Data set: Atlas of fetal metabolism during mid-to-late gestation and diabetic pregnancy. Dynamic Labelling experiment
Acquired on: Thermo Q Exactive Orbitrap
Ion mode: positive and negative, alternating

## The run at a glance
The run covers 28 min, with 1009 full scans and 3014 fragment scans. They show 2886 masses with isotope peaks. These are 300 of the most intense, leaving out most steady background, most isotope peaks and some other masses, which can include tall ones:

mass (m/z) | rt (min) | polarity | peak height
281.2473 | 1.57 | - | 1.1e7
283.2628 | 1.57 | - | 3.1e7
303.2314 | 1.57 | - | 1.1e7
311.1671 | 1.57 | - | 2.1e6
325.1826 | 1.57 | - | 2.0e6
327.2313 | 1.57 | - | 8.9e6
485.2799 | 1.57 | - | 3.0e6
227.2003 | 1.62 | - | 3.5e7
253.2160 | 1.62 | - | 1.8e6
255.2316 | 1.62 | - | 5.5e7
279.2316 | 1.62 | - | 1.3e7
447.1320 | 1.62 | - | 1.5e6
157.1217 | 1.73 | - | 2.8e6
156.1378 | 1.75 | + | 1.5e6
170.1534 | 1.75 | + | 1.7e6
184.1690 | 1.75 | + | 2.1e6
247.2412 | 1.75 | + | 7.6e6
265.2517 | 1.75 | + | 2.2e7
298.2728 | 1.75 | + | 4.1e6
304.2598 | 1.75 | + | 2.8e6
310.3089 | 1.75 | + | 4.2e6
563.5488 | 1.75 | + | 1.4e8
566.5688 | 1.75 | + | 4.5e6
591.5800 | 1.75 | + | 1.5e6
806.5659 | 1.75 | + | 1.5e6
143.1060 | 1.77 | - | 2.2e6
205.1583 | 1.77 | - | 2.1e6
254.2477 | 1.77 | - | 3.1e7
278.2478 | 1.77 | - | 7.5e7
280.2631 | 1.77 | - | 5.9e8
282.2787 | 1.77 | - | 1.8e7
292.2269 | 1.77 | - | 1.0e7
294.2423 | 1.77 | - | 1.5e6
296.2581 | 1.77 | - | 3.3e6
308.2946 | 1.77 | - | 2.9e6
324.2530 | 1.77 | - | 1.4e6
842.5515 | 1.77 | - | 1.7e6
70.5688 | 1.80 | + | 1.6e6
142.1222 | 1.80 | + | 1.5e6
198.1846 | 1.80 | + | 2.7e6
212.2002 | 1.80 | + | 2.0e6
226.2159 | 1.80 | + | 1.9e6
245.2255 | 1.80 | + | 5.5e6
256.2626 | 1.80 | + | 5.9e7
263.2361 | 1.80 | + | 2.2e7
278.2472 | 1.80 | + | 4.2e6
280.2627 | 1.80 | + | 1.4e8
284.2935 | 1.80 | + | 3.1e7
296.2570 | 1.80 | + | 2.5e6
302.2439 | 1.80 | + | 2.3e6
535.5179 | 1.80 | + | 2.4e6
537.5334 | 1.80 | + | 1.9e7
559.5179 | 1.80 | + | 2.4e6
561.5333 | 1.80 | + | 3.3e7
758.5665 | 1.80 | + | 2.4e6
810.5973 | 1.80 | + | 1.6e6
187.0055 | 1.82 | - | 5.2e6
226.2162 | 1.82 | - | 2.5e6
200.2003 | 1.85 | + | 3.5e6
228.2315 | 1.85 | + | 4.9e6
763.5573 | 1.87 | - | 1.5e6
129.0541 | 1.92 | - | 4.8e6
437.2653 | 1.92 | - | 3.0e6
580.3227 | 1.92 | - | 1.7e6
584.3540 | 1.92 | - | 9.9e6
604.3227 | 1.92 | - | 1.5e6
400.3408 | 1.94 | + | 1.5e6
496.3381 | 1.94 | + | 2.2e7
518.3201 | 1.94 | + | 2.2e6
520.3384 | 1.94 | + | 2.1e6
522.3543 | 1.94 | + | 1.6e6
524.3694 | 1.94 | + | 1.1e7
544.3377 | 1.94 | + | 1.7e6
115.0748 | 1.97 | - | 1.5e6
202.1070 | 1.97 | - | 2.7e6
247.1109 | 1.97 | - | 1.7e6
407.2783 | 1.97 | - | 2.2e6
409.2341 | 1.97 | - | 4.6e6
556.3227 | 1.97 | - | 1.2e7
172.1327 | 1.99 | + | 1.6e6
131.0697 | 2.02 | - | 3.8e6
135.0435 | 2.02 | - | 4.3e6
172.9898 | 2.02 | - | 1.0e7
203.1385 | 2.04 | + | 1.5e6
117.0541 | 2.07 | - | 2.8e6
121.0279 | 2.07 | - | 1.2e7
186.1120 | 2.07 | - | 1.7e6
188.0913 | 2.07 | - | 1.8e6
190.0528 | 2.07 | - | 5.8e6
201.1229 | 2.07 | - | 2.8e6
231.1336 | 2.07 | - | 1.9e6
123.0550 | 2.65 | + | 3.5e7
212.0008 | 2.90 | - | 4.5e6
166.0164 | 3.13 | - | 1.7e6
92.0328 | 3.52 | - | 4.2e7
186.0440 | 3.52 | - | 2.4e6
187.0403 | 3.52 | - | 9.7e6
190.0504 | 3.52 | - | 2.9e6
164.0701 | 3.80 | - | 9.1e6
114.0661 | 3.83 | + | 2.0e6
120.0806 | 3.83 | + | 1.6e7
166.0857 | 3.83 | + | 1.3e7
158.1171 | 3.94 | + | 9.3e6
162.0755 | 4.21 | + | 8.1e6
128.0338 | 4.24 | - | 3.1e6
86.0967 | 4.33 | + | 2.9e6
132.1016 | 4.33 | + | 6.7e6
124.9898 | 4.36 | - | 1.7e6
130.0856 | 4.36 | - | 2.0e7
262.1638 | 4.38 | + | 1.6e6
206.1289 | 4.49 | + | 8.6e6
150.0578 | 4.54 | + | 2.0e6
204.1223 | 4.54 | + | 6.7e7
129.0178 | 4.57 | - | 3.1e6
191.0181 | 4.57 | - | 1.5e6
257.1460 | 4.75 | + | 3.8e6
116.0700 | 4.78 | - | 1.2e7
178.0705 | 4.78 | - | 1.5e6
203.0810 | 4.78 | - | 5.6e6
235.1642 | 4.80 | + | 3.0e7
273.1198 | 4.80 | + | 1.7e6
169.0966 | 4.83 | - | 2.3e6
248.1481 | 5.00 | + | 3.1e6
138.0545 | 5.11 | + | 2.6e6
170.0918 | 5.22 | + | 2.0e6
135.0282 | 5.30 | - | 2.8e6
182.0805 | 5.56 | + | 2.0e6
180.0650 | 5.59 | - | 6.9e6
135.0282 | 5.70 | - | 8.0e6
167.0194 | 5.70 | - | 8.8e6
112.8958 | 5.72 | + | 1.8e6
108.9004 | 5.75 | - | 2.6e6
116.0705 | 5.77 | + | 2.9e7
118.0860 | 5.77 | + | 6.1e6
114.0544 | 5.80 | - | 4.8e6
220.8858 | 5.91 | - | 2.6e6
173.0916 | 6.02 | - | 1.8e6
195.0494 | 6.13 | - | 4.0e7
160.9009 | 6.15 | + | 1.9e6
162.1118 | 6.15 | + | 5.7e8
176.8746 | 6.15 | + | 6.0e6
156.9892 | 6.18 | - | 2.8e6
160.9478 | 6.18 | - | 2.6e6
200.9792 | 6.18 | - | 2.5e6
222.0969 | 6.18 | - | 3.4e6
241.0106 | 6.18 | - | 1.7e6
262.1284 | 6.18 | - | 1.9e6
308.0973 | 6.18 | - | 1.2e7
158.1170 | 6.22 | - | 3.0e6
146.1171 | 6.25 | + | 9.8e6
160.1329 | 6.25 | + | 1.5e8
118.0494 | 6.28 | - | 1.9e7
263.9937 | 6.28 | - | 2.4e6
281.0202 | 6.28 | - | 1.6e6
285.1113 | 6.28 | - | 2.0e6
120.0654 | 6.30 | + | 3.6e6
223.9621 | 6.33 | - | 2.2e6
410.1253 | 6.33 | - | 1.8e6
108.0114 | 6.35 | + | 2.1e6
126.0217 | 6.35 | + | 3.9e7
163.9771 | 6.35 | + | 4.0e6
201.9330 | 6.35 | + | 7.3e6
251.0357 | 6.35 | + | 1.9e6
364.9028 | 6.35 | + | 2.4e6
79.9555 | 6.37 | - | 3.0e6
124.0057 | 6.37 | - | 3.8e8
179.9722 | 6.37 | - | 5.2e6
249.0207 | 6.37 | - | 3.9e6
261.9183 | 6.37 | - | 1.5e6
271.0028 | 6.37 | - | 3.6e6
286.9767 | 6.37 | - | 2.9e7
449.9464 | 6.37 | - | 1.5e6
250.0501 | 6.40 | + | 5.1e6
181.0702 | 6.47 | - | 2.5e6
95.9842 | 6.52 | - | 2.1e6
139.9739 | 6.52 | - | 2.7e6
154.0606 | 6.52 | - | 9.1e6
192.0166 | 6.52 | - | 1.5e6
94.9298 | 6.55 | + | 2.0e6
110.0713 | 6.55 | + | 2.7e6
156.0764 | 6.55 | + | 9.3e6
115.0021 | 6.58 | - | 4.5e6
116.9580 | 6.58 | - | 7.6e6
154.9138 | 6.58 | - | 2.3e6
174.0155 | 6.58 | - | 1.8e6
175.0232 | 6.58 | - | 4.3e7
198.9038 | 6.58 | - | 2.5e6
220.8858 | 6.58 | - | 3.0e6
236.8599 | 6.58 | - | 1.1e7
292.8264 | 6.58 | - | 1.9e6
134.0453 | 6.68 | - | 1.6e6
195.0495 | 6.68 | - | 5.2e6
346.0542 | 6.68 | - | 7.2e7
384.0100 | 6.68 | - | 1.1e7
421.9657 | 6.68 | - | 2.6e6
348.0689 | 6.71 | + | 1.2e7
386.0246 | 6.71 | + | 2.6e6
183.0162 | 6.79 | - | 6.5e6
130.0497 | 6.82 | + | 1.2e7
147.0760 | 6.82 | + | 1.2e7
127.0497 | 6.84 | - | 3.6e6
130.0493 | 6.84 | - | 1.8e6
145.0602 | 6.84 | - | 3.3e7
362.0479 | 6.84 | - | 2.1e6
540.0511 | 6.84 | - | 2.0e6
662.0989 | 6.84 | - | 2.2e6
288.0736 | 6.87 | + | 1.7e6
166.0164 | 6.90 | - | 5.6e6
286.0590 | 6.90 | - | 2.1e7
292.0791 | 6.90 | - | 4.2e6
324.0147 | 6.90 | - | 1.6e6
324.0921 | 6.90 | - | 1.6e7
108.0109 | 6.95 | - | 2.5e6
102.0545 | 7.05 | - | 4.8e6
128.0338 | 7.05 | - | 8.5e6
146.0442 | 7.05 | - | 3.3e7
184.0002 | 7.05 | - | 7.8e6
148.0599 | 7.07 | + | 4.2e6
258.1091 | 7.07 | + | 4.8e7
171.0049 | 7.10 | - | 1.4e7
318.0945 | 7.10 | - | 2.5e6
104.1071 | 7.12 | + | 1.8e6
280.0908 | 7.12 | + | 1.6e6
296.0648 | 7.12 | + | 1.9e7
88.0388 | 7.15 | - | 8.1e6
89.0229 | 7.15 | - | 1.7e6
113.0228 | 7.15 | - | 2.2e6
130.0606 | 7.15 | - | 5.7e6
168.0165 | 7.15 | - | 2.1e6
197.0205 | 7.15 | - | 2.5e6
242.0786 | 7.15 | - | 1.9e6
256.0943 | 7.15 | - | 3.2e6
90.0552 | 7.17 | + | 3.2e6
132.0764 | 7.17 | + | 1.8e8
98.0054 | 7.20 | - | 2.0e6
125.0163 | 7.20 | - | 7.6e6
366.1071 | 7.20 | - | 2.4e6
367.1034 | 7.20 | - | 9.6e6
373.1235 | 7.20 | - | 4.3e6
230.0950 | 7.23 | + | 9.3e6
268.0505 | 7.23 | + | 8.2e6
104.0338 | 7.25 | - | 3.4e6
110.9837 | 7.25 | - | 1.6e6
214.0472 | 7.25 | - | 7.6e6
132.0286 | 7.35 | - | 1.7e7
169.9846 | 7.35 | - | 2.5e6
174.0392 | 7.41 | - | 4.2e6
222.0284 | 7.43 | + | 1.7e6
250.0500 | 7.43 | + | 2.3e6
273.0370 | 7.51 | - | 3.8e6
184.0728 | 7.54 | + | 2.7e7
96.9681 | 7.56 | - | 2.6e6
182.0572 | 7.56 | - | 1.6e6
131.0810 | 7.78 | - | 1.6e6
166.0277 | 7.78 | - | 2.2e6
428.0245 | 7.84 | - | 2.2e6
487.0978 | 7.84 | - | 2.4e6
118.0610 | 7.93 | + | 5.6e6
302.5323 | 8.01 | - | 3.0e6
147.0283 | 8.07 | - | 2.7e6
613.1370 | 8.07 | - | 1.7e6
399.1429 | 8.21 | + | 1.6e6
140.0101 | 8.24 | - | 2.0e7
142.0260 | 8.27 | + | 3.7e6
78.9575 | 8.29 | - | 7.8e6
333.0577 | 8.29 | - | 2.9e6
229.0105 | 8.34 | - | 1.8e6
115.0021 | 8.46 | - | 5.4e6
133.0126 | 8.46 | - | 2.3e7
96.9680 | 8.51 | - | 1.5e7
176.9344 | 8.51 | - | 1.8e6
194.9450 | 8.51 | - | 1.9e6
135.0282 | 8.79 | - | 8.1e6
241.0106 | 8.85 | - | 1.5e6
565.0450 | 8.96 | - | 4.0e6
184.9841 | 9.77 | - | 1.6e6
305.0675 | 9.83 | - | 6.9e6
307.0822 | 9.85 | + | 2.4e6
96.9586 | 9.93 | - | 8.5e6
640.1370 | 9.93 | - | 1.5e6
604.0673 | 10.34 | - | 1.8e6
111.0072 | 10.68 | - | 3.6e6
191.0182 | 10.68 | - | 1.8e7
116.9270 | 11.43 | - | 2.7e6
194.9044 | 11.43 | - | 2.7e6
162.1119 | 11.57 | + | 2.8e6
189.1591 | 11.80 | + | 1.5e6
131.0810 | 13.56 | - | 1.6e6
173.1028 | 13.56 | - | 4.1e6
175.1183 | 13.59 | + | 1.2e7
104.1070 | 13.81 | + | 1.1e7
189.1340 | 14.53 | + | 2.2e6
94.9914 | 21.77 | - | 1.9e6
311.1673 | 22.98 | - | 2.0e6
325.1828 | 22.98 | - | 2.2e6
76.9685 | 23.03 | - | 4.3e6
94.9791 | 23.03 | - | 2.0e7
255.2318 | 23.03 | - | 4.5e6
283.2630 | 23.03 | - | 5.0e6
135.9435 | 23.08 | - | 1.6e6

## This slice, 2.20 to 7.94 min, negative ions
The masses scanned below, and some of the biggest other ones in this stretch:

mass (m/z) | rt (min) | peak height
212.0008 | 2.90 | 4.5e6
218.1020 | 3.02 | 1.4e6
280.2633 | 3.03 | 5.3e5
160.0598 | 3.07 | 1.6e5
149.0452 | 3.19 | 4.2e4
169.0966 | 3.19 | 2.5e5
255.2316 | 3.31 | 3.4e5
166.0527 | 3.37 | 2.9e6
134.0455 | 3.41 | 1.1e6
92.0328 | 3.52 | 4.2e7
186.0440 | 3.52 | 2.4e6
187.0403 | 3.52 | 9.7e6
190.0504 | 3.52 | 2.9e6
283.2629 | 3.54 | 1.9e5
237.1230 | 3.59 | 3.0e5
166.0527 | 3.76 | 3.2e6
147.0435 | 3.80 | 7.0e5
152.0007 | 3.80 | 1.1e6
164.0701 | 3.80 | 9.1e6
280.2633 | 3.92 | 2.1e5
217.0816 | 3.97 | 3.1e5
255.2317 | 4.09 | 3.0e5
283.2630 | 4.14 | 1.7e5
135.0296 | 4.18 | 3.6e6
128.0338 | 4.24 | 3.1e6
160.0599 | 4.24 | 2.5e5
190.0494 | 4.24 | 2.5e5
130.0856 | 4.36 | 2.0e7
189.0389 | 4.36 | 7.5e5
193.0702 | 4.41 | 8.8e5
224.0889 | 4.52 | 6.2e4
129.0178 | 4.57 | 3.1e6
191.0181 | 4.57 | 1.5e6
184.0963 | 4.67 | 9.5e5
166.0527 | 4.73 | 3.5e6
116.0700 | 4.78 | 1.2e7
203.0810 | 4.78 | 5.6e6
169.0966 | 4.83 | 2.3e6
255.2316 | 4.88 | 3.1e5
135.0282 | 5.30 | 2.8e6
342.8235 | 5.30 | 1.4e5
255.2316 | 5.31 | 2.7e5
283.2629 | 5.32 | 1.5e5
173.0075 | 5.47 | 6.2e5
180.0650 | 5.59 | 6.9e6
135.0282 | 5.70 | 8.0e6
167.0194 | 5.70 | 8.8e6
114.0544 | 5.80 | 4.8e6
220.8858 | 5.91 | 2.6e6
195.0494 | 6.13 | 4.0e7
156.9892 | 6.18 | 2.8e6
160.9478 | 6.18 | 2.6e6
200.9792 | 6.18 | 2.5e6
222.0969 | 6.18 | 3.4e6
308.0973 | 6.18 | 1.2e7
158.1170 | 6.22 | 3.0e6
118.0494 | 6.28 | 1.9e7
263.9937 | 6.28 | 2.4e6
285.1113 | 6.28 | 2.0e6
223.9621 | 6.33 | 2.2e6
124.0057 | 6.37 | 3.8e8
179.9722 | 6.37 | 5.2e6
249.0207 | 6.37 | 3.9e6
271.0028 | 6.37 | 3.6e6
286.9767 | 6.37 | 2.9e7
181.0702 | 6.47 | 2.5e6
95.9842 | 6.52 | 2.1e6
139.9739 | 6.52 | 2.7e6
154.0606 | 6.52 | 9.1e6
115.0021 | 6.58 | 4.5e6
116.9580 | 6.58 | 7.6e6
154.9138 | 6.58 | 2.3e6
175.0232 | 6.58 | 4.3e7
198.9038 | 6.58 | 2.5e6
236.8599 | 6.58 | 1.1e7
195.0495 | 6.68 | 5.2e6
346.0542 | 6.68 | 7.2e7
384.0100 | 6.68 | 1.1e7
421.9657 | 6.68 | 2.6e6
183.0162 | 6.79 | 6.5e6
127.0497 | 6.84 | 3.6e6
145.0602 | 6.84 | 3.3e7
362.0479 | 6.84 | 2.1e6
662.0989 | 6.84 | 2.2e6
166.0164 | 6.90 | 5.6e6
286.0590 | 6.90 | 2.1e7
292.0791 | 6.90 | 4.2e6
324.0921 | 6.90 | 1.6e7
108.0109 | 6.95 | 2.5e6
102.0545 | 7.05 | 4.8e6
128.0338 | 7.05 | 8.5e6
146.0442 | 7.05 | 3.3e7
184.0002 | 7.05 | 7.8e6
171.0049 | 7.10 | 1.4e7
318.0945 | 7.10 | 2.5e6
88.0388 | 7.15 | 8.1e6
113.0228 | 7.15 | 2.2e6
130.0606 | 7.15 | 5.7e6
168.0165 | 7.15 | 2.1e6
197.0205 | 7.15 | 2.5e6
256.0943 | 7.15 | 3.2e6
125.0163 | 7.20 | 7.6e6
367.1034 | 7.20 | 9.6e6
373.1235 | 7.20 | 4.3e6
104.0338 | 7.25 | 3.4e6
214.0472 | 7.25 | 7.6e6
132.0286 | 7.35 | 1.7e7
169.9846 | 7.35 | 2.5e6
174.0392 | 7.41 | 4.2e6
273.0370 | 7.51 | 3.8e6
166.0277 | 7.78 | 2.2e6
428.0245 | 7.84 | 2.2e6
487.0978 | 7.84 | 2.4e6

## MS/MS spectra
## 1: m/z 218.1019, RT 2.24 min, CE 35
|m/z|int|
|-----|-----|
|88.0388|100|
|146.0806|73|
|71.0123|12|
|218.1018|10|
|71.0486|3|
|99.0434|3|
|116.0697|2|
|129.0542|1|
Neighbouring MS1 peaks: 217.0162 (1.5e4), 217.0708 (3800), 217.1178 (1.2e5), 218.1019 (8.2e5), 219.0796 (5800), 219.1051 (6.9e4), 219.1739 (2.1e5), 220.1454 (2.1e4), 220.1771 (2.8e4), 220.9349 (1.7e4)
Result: pantothenic acid, CC(C)(CO)C(O)C(=O)NCCC(=O)O; C9H17NO5, [M-H]-. No standard was run.

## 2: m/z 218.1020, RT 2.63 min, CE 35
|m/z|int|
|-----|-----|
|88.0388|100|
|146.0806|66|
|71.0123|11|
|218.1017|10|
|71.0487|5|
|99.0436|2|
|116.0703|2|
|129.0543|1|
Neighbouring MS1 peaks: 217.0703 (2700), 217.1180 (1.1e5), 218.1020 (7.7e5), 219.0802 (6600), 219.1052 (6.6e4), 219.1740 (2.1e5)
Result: pantothenic acid, CC(C)(CO)C(O)C(=O)NCCC(=O)O; C9H17NO5, [M-H]-. No standard was run.

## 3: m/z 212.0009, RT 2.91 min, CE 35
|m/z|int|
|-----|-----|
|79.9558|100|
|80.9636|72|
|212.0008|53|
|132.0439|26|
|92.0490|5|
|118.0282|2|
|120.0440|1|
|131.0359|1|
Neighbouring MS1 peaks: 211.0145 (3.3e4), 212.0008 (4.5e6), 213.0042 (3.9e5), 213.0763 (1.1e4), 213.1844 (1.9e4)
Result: Mass differences fit SO3 to 132.0439. Ion formula C8H6NO4S-; adduct and structure open. A better scan would help confirm this. Some main peaks are unassigned, so the spectrum may be mixed.

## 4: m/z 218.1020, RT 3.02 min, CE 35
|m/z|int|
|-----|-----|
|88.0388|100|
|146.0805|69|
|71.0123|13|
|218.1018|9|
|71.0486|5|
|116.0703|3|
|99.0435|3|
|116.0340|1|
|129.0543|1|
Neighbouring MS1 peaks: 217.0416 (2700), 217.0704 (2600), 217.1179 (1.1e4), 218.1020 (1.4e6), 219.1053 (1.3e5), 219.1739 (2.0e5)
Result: pantothenic acid, CC(C)(CO)C(O)C(=O)NCCC(=O)O; C9H17NO5, [M-H]-. No standard was run.

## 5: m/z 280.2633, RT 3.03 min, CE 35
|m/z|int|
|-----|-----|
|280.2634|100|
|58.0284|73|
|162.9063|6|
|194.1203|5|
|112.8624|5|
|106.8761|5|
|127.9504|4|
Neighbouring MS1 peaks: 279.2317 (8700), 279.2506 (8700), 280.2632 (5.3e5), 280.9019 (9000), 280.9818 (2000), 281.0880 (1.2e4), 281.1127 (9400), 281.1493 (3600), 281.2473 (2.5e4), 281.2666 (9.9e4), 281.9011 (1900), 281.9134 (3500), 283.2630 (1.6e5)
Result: Tentative composition C18H34NO-.

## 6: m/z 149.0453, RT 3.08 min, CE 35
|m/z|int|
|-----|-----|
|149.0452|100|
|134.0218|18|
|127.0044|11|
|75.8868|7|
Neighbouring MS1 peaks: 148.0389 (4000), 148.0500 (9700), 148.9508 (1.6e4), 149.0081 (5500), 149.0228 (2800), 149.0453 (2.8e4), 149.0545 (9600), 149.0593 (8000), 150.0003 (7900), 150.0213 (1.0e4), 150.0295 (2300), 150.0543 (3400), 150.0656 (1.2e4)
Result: Tentative composition C5H9O5-. The spectrum may be mixed.

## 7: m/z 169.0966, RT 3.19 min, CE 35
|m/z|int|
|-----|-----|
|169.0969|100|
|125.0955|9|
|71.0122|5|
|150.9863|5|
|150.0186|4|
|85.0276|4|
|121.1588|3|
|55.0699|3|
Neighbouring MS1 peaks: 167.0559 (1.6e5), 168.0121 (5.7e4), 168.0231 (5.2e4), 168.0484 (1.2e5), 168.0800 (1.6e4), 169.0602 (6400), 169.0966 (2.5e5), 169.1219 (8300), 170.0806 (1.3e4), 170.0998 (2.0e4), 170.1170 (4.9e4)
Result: Tentative composition C8H13N2O2-. This ion alone may not settle the call.

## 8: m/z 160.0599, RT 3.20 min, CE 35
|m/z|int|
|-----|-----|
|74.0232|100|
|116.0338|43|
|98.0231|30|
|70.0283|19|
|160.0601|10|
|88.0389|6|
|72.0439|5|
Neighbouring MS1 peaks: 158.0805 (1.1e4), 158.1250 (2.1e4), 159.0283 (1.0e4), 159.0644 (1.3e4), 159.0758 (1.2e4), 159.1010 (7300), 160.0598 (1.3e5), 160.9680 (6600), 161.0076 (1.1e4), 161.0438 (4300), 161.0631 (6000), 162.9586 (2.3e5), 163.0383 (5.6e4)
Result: Likely N-acetyl-threonine, CC(=O)NC(C(=O)O)C(C)O (C6H11NO4, [M-H]-). Some main peaks are unassigned, so the spectrum may be mixed.

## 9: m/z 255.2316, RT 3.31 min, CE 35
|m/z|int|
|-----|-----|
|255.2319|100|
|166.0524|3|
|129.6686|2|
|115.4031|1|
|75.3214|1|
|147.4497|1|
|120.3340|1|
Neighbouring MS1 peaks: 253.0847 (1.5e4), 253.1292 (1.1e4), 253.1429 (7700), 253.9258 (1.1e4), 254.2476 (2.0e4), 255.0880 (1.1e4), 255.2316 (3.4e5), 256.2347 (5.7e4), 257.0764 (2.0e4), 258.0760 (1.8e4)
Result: Ion formula C16H31O2-; adduct and structure open. A better scan would help confirm this.

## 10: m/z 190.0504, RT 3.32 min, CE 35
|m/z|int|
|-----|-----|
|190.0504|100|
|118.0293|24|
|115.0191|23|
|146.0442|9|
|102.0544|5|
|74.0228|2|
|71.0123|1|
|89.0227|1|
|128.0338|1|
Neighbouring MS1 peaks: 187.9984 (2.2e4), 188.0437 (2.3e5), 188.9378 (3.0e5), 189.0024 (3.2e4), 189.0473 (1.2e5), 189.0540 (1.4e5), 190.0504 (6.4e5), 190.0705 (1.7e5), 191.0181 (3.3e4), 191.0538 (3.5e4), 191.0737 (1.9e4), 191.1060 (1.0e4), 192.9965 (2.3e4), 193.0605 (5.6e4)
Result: Mass differences fit C2H5NO2 to 115.0191. Tentative composition C10H8NO3-. Confidence 0.73.

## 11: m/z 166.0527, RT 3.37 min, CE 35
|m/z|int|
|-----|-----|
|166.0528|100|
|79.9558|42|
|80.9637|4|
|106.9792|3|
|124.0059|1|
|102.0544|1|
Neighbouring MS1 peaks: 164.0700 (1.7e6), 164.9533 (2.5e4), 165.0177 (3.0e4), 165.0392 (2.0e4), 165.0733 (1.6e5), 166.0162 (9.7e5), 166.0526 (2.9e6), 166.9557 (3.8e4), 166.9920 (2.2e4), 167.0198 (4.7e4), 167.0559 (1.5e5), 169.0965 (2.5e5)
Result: Reads as inorganic or metal-containing ion. A better scan would help confirm this. Confidence 0.78.

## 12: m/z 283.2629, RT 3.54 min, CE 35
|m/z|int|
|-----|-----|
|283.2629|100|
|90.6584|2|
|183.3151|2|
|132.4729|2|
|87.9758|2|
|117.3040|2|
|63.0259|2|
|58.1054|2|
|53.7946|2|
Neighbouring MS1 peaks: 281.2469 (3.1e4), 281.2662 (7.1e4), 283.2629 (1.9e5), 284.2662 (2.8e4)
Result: Ion formula C18H35O2-; adduct and structure open. A better scan would help confirm this.

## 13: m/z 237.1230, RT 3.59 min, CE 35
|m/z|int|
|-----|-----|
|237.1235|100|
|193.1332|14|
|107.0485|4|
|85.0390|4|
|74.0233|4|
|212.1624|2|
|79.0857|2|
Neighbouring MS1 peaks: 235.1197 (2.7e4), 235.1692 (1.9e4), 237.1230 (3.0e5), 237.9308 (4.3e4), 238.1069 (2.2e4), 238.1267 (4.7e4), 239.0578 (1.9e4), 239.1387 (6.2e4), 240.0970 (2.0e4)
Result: Mass differences fit CO2 to 193.1332. Ion formula C12H17N2O3-; adduct and structure open. A better scan would help confirm this.

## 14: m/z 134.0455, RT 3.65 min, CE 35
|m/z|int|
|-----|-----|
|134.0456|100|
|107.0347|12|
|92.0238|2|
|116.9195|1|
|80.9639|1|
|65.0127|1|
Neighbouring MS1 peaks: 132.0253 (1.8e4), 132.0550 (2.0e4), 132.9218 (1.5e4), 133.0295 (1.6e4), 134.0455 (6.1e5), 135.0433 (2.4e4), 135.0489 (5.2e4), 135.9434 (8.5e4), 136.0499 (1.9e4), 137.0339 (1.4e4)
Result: Mass differences fit HCN to 107.0347. Small ions: 107.0347 C3H7O4-. Ranked ion formulas (unconfirmed): C4H8NO4- 0.58. The first would be C4H9NO4 as [M-H]-. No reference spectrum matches.

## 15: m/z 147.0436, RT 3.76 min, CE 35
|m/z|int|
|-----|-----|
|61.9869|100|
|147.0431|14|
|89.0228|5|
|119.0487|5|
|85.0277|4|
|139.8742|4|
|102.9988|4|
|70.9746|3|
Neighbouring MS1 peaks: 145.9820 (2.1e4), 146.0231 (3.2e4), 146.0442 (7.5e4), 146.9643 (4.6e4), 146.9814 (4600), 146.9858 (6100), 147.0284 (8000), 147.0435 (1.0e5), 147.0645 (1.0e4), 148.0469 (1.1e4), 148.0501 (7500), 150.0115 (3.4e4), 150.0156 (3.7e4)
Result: Ion formula C9H7O2-; adduct and structure open. Some main peaks are unassigned, so the spectrum may be mixed.

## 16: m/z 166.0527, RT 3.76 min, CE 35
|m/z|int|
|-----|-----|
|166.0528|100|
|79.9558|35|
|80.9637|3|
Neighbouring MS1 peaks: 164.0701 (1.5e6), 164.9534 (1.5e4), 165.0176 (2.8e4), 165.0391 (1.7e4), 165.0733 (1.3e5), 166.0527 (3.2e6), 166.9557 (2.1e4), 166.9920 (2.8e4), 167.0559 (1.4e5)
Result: Reads as inorganic or metal-containing ion. A better scan would help confirm this. Confidence 0.78.

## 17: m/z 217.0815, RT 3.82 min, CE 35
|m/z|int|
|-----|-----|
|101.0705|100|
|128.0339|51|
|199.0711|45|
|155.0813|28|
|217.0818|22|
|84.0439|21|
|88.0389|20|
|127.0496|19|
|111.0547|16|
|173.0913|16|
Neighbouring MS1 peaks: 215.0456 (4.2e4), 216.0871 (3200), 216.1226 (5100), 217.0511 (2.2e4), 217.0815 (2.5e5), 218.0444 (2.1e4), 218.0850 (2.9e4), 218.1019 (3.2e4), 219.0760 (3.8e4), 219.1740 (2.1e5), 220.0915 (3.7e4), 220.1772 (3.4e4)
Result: Mass differences fit H2O to 199.0711, C5H7NO3 to 88.0389. No formula scored well. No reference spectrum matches.

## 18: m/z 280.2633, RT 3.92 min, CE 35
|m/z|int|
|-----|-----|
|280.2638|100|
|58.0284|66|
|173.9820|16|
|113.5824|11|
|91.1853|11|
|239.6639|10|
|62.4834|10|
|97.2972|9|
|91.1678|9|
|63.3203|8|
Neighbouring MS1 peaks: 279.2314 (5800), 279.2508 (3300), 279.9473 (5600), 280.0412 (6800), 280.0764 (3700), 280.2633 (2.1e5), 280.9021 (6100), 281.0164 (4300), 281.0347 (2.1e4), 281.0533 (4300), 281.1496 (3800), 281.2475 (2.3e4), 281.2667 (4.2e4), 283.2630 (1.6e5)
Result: Tentative composition C18H34NO-. A better scan would help confirm this.

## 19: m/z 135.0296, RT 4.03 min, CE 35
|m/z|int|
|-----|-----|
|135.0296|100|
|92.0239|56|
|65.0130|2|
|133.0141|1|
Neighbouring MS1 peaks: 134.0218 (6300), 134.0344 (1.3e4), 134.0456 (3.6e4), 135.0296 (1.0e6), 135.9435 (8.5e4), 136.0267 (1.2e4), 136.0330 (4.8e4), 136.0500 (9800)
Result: Tentative composition C4H7O5-. This ion alone may not settle the call.

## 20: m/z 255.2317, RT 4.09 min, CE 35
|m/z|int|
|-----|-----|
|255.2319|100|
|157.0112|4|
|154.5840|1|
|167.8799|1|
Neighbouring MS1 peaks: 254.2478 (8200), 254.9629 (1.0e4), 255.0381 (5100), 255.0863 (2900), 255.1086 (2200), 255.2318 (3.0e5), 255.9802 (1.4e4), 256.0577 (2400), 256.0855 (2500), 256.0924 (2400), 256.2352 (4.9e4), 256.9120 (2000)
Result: Ion formula C16H31O2-; adduct and structure open. A better scan would help confirm this.

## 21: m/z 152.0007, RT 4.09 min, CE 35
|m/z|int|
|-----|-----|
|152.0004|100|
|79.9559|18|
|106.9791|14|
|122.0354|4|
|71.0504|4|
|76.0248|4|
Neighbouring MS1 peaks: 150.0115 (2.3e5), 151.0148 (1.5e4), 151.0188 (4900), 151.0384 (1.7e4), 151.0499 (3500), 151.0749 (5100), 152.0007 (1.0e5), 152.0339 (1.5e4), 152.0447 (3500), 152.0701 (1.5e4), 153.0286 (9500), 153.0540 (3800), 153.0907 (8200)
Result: Mass differences fit CH3NO to 106.9791. No formula scored well. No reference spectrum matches.

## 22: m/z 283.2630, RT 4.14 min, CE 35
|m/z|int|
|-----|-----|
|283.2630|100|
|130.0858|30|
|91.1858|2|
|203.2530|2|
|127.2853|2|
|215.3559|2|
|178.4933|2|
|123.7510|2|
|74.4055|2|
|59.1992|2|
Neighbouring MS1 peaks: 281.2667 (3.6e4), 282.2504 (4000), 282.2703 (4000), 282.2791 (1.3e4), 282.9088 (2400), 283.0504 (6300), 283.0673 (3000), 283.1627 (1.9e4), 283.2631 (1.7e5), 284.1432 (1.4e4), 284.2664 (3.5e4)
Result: Tentative composition C18H35O2-. A better scan would help confirm this.

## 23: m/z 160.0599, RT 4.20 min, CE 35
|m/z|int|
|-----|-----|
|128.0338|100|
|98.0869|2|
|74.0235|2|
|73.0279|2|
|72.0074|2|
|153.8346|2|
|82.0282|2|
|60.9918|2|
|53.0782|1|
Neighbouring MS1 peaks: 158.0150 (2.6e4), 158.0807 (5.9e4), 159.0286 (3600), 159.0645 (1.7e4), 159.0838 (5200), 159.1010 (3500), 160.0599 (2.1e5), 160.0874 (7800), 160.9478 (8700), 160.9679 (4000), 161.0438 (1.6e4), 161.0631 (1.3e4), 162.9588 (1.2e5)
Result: Mass differences fit CH4O to 128.0338. Ion formula C6H10NO4-; adduct and structure open. A better scan would help confirm this. Some main peaks are unassigned, so the spectrum may be mixed.

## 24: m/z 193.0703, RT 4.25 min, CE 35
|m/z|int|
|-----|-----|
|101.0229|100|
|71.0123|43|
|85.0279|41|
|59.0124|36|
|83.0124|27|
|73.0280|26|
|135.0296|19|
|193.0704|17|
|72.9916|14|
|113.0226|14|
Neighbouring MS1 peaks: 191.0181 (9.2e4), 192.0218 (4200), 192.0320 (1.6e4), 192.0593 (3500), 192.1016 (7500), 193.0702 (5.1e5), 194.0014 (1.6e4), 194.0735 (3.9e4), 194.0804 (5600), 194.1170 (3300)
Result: Tentative composition C7H13O6-. This spectrum alone may not be enough to confirm it. Some main peaks are unassigned, so the spectrum may be mixed.

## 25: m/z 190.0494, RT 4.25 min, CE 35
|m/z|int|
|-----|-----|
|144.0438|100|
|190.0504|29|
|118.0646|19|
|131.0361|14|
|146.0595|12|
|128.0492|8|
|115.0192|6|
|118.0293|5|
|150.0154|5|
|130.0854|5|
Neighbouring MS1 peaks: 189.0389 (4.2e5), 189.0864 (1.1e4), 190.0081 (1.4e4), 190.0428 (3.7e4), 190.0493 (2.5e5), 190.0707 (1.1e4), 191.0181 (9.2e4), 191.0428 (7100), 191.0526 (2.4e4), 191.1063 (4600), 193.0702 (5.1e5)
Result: Mass differences fit CO2 to 146.0595, CH2O2 to 144.0438. Ion formula C10H8NO3-; adduct and structure open.

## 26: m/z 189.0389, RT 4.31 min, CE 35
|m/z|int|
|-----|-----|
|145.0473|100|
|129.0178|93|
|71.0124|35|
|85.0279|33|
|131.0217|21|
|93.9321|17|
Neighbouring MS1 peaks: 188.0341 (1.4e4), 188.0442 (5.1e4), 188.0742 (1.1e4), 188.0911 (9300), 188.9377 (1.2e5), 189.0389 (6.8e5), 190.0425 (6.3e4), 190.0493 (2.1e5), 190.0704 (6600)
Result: Mass differences fit C2H4O2 to 129.0178. Tentative composition C7H9O6-. A better scan would help confirm this. Some main peaks are unassigned, so the spectrum may be mixed.

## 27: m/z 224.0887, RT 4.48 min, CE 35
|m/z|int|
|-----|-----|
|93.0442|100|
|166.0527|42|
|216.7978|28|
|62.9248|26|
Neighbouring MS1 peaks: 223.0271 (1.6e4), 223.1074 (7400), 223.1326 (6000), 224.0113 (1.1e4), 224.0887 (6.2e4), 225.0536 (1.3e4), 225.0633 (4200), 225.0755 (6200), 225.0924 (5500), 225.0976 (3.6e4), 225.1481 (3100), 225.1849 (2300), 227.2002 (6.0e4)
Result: Tentative composition C9H15NNaO4-. This ion alone may not settle the call.

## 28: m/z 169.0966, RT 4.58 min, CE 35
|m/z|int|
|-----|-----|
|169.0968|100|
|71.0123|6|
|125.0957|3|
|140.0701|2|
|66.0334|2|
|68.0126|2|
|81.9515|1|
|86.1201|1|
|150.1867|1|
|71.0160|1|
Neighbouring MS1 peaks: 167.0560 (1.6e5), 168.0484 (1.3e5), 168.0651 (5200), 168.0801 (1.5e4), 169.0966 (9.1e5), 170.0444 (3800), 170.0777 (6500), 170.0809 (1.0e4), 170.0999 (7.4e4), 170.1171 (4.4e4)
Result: Tentative composition C8H13N2O2-. This spectrum alone may not be enough to confirm it.

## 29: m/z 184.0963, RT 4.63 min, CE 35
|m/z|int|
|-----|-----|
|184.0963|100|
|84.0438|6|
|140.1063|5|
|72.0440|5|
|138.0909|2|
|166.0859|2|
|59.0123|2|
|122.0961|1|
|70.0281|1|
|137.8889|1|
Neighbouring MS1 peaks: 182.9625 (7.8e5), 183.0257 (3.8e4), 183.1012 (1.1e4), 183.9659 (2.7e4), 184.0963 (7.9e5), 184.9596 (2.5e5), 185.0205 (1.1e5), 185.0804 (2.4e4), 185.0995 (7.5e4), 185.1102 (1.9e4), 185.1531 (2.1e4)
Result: Mass differences fit H2O to 166.0859, CO2 to 140.1063, CH2O2 to 138.0909. No formula scored well. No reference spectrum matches.

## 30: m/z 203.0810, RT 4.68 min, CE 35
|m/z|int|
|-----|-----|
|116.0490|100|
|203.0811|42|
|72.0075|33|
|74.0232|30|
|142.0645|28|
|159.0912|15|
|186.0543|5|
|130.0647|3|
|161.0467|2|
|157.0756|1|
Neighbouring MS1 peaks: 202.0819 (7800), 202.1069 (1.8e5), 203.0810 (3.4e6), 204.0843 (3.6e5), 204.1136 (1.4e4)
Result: Mass differences fit CO2 to 159.0912. Tentative composition C11H11N2O2-. This spectrum alone may not be enough to confirm it. Some main peaks are unassigned, so the spectrum may be mixed.

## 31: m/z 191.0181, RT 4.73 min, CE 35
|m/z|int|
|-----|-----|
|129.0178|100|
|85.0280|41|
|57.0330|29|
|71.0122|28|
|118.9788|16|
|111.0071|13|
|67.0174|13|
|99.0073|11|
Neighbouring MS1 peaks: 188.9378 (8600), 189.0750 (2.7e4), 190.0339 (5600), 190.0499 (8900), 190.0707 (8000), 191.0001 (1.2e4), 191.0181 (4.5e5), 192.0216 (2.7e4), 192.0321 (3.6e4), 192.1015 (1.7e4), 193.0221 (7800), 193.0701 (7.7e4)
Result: Ion formula C6H7O7-; adduct and structure open. Some main peaks are unassigned, so the spectrum may be mixed.

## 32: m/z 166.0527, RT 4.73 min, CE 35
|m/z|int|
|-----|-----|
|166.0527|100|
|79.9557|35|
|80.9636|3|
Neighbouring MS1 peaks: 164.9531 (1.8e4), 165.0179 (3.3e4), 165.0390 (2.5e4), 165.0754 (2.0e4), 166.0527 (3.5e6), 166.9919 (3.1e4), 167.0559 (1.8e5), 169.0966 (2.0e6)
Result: Reads as inorganic or metal-containing ion. A better scan would help confirm this. Confidence 0.78.

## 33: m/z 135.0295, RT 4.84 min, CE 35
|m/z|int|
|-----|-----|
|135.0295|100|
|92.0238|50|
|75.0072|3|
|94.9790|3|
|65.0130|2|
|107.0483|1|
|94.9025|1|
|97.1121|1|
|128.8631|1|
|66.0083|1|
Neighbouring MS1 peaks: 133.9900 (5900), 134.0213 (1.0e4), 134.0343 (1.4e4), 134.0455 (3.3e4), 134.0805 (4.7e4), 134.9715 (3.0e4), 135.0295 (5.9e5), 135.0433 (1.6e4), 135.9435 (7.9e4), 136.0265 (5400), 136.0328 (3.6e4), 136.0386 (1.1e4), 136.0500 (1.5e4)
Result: Tentative composition C4H7O5-. This spectrum alone may not be enough to confirm it.

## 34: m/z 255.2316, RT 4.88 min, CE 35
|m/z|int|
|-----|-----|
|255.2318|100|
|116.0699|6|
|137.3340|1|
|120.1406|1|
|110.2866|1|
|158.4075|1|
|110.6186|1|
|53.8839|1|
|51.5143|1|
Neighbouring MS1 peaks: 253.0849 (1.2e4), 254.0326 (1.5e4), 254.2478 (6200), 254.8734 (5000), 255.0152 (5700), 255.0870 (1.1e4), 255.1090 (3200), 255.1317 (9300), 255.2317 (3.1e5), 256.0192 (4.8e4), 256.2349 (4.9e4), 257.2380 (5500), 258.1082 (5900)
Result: Ion formula C16H31O2-; adduct and structure open. A better scan would help confirm this.

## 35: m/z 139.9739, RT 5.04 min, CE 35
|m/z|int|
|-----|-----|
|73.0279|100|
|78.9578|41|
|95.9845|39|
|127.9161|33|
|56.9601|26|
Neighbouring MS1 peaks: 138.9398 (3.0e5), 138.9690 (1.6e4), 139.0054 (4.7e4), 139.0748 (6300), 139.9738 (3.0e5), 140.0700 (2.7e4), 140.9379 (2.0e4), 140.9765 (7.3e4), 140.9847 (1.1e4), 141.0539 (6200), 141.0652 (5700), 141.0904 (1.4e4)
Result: Reads as inorganic or metal-containing ion. Confidence 0.65.

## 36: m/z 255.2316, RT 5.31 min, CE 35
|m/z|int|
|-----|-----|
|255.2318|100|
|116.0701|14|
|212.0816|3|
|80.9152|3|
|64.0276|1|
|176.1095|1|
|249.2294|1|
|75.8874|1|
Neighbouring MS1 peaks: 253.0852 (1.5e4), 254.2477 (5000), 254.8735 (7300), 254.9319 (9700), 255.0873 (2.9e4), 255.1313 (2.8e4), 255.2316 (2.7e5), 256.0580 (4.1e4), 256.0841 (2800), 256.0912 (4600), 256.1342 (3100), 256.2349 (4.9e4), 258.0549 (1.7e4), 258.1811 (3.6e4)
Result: Tentative composition C16H31O2-.

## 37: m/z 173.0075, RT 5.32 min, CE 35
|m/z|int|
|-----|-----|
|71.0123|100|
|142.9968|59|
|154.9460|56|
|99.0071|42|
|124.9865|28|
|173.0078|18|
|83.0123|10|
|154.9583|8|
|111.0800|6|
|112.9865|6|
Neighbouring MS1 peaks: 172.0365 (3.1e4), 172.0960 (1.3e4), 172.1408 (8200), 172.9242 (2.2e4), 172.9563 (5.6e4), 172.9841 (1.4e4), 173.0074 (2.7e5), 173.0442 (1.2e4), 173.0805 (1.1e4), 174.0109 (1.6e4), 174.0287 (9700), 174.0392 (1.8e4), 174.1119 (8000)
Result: Mass differences fit CH2O to 142.9968, C2H2O3 to 99.0071. Ion formula C6H5O6-; adduct and structure open. A better scan would help confirm this. Some main peaks are unassigned, so the spectrum may be mixed.

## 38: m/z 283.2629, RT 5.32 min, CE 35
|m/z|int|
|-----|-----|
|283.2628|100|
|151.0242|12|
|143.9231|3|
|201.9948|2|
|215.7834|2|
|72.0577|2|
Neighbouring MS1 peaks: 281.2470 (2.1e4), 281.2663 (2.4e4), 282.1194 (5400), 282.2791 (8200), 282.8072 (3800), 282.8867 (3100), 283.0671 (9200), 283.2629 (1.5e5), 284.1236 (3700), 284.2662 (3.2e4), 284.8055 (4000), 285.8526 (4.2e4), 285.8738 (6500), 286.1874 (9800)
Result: Tentative composition C18H35O2-.

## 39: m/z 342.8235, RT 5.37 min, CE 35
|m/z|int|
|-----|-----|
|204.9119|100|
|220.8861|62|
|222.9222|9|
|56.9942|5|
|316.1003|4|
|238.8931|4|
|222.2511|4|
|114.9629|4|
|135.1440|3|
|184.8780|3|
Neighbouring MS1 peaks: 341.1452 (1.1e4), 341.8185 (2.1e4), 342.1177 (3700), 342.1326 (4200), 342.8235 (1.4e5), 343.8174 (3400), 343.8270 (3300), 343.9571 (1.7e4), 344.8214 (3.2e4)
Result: Reads as inorganic or metal-containing ion. Confidence 0.80.

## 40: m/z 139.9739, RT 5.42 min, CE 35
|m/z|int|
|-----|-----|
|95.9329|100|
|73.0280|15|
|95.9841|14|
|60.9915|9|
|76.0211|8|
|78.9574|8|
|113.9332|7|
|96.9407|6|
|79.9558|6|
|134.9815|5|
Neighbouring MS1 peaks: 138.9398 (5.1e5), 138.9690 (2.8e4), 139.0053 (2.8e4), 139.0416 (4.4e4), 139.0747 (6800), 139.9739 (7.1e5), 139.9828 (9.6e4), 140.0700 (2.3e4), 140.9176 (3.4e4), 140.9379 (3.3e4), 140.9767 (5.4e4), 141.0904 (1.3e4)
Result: Reads as inorganic or metal-containing ion. Confidence 0.80.

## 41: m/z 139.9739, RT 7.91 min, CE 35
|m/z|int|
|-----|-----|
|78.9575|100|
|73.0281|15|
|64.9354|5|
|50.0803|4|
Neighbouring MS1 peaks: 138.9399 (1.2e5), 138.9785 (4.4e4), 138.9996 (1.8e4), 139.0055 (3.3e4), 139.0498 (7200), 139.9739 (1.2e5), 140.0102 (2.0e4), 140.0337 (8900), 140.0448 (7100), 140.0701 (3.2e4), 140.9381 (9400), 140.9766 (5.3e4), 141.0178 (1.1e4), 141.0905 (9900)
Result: Reads as inorganic or metal-containing ion. Confidence 0.80.

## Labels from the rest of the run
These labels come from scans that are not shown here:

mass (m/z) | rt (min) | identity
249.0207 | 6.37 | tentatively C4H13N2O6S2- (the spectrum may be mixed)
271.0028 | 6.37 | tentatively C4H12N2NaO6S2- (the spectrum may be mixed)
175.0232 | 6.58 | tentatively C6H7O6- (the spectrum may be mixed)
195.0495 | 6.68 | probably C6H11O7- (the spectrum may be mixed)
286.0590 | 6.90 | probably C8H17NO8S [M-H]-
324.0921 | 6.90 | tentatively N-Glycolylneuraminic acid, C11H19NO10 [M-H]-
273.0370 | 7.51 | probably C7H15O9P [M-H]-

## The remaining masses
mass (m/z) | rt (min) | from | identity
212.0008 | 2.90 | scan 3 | probably C8H6NO4S- (the spectrum may be mixed)
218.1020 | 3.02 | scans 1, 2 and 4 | likely pantothenic acid, C9H17NO5 [M-H]-
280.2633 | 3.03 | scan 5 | tentatively C18H34NO-
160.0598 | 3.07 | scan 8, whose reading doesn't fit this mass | not assigned
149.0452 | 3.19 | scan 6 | tentatively C5H9O5- (the spectrum may be mixed)
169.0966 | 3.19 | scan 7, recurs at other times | tentatively C8H13N2O2- (perhaps background, or a peak's tail)
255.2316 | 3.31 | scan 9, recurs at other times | probably C16H31O2- (perhaps background, or a peak's tail)
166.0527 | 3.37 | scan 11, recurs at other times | probably an inorganic or metal-containing ion (perhaps background, or a peak's tail)
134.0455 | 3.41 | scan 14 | not assigned
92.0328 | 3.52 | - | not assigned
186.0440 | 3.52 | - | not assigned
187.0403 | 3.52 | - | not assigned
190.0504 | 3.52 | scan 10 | tentatively C10H8NO3-
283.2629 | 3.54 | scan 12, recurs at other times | probably C18H35O2- (perhaps background, or a peak's tail)
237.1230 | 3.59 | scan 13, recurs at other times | probably C12H17N2O3- (perhaps background, or a peak's tail)
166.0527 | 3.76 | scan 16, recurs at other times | probably an inorganic or metal-containing ion (perhaps background, or a peak's tail)
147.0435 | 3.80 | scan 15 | probably C9H7O2- (the spectrum may be mixed)
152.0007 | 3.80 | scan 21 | not assigned
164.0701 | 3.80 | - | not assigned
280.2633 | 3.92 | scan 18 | tentatively C18H34NO-
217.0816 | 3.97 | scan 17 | not assigned
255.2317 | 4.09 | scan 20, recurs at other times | probably C16H31O2- (perhaps background, or a peak's tail)
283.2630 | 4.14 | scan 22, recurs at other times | tentatively C18H35O2- (perhaps background, or a peak's tail)
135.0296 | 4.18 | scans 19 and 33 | tentatively C4H7O5-
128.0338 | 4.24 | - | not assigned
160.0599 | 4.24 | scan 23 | probably C6H10NO4- (the spectrum may be mixed)
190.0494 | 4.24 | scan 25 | probably C10H8NO3-
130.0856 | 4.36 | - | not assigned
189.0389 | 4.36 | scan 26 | tentatively C7H9O6- (the spectrum may be mixed)
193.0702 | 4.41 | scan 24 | tentatively C7H13O6- (the spectrum may be mixed)
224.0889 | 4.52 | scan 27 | tentatively C9H15NNaO4-
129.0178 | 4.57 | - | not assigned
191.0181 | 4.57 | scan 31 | probably C6H7O7- (the spectrum may be mixed)
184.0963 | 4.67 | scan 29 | not assigned
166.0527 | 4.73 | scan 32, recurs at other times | probably an inorganic or metal-containing ion (perhaps background, or a peak's tail)
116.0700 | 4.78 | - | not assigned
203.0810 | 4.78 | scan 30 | tentatively C11H11N2O2- (the spectrum may be mixed)
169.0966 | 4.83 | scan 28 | tentatively C8H13N2O2-
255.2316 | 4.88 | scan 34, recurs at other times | probably C16H31O2- (perhaps background, or a peak's tail)
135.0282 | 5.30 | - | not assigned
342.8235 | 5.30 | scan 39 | probably an inorganic or metal-containing ion
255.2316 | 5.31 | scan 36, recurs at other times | tentatively C16H31O2- (perhaps background, or a peak's tail)
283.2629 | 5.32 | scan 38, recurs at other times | tentatively C18H35O2- (perhaps background, or a peak's tail)
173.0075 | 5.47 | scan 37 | probably C6H5O6- (the spectrum may be mixed)
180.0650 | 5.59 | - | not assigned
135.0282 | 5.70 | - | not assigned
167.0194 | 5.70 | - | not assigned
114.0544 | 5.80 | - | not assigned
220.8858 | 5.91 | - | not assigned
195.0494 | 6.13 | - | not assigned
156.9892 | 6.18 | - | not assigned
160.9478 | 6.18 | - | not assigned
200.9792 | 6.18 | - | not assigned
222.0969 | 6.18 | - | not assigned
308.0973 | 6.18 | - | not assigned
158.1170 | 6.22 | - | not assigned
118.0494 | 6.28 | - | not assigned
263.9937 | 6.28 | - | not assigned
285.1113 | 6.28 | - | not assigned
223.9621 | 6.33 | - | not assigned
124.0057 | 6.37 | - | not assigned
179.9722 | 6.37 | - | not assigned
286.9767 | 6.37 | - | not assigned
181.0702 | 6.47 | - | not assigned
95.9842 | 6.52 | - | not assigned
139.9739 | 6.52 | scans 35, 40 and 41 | probably an inorganic or metal-containing ion
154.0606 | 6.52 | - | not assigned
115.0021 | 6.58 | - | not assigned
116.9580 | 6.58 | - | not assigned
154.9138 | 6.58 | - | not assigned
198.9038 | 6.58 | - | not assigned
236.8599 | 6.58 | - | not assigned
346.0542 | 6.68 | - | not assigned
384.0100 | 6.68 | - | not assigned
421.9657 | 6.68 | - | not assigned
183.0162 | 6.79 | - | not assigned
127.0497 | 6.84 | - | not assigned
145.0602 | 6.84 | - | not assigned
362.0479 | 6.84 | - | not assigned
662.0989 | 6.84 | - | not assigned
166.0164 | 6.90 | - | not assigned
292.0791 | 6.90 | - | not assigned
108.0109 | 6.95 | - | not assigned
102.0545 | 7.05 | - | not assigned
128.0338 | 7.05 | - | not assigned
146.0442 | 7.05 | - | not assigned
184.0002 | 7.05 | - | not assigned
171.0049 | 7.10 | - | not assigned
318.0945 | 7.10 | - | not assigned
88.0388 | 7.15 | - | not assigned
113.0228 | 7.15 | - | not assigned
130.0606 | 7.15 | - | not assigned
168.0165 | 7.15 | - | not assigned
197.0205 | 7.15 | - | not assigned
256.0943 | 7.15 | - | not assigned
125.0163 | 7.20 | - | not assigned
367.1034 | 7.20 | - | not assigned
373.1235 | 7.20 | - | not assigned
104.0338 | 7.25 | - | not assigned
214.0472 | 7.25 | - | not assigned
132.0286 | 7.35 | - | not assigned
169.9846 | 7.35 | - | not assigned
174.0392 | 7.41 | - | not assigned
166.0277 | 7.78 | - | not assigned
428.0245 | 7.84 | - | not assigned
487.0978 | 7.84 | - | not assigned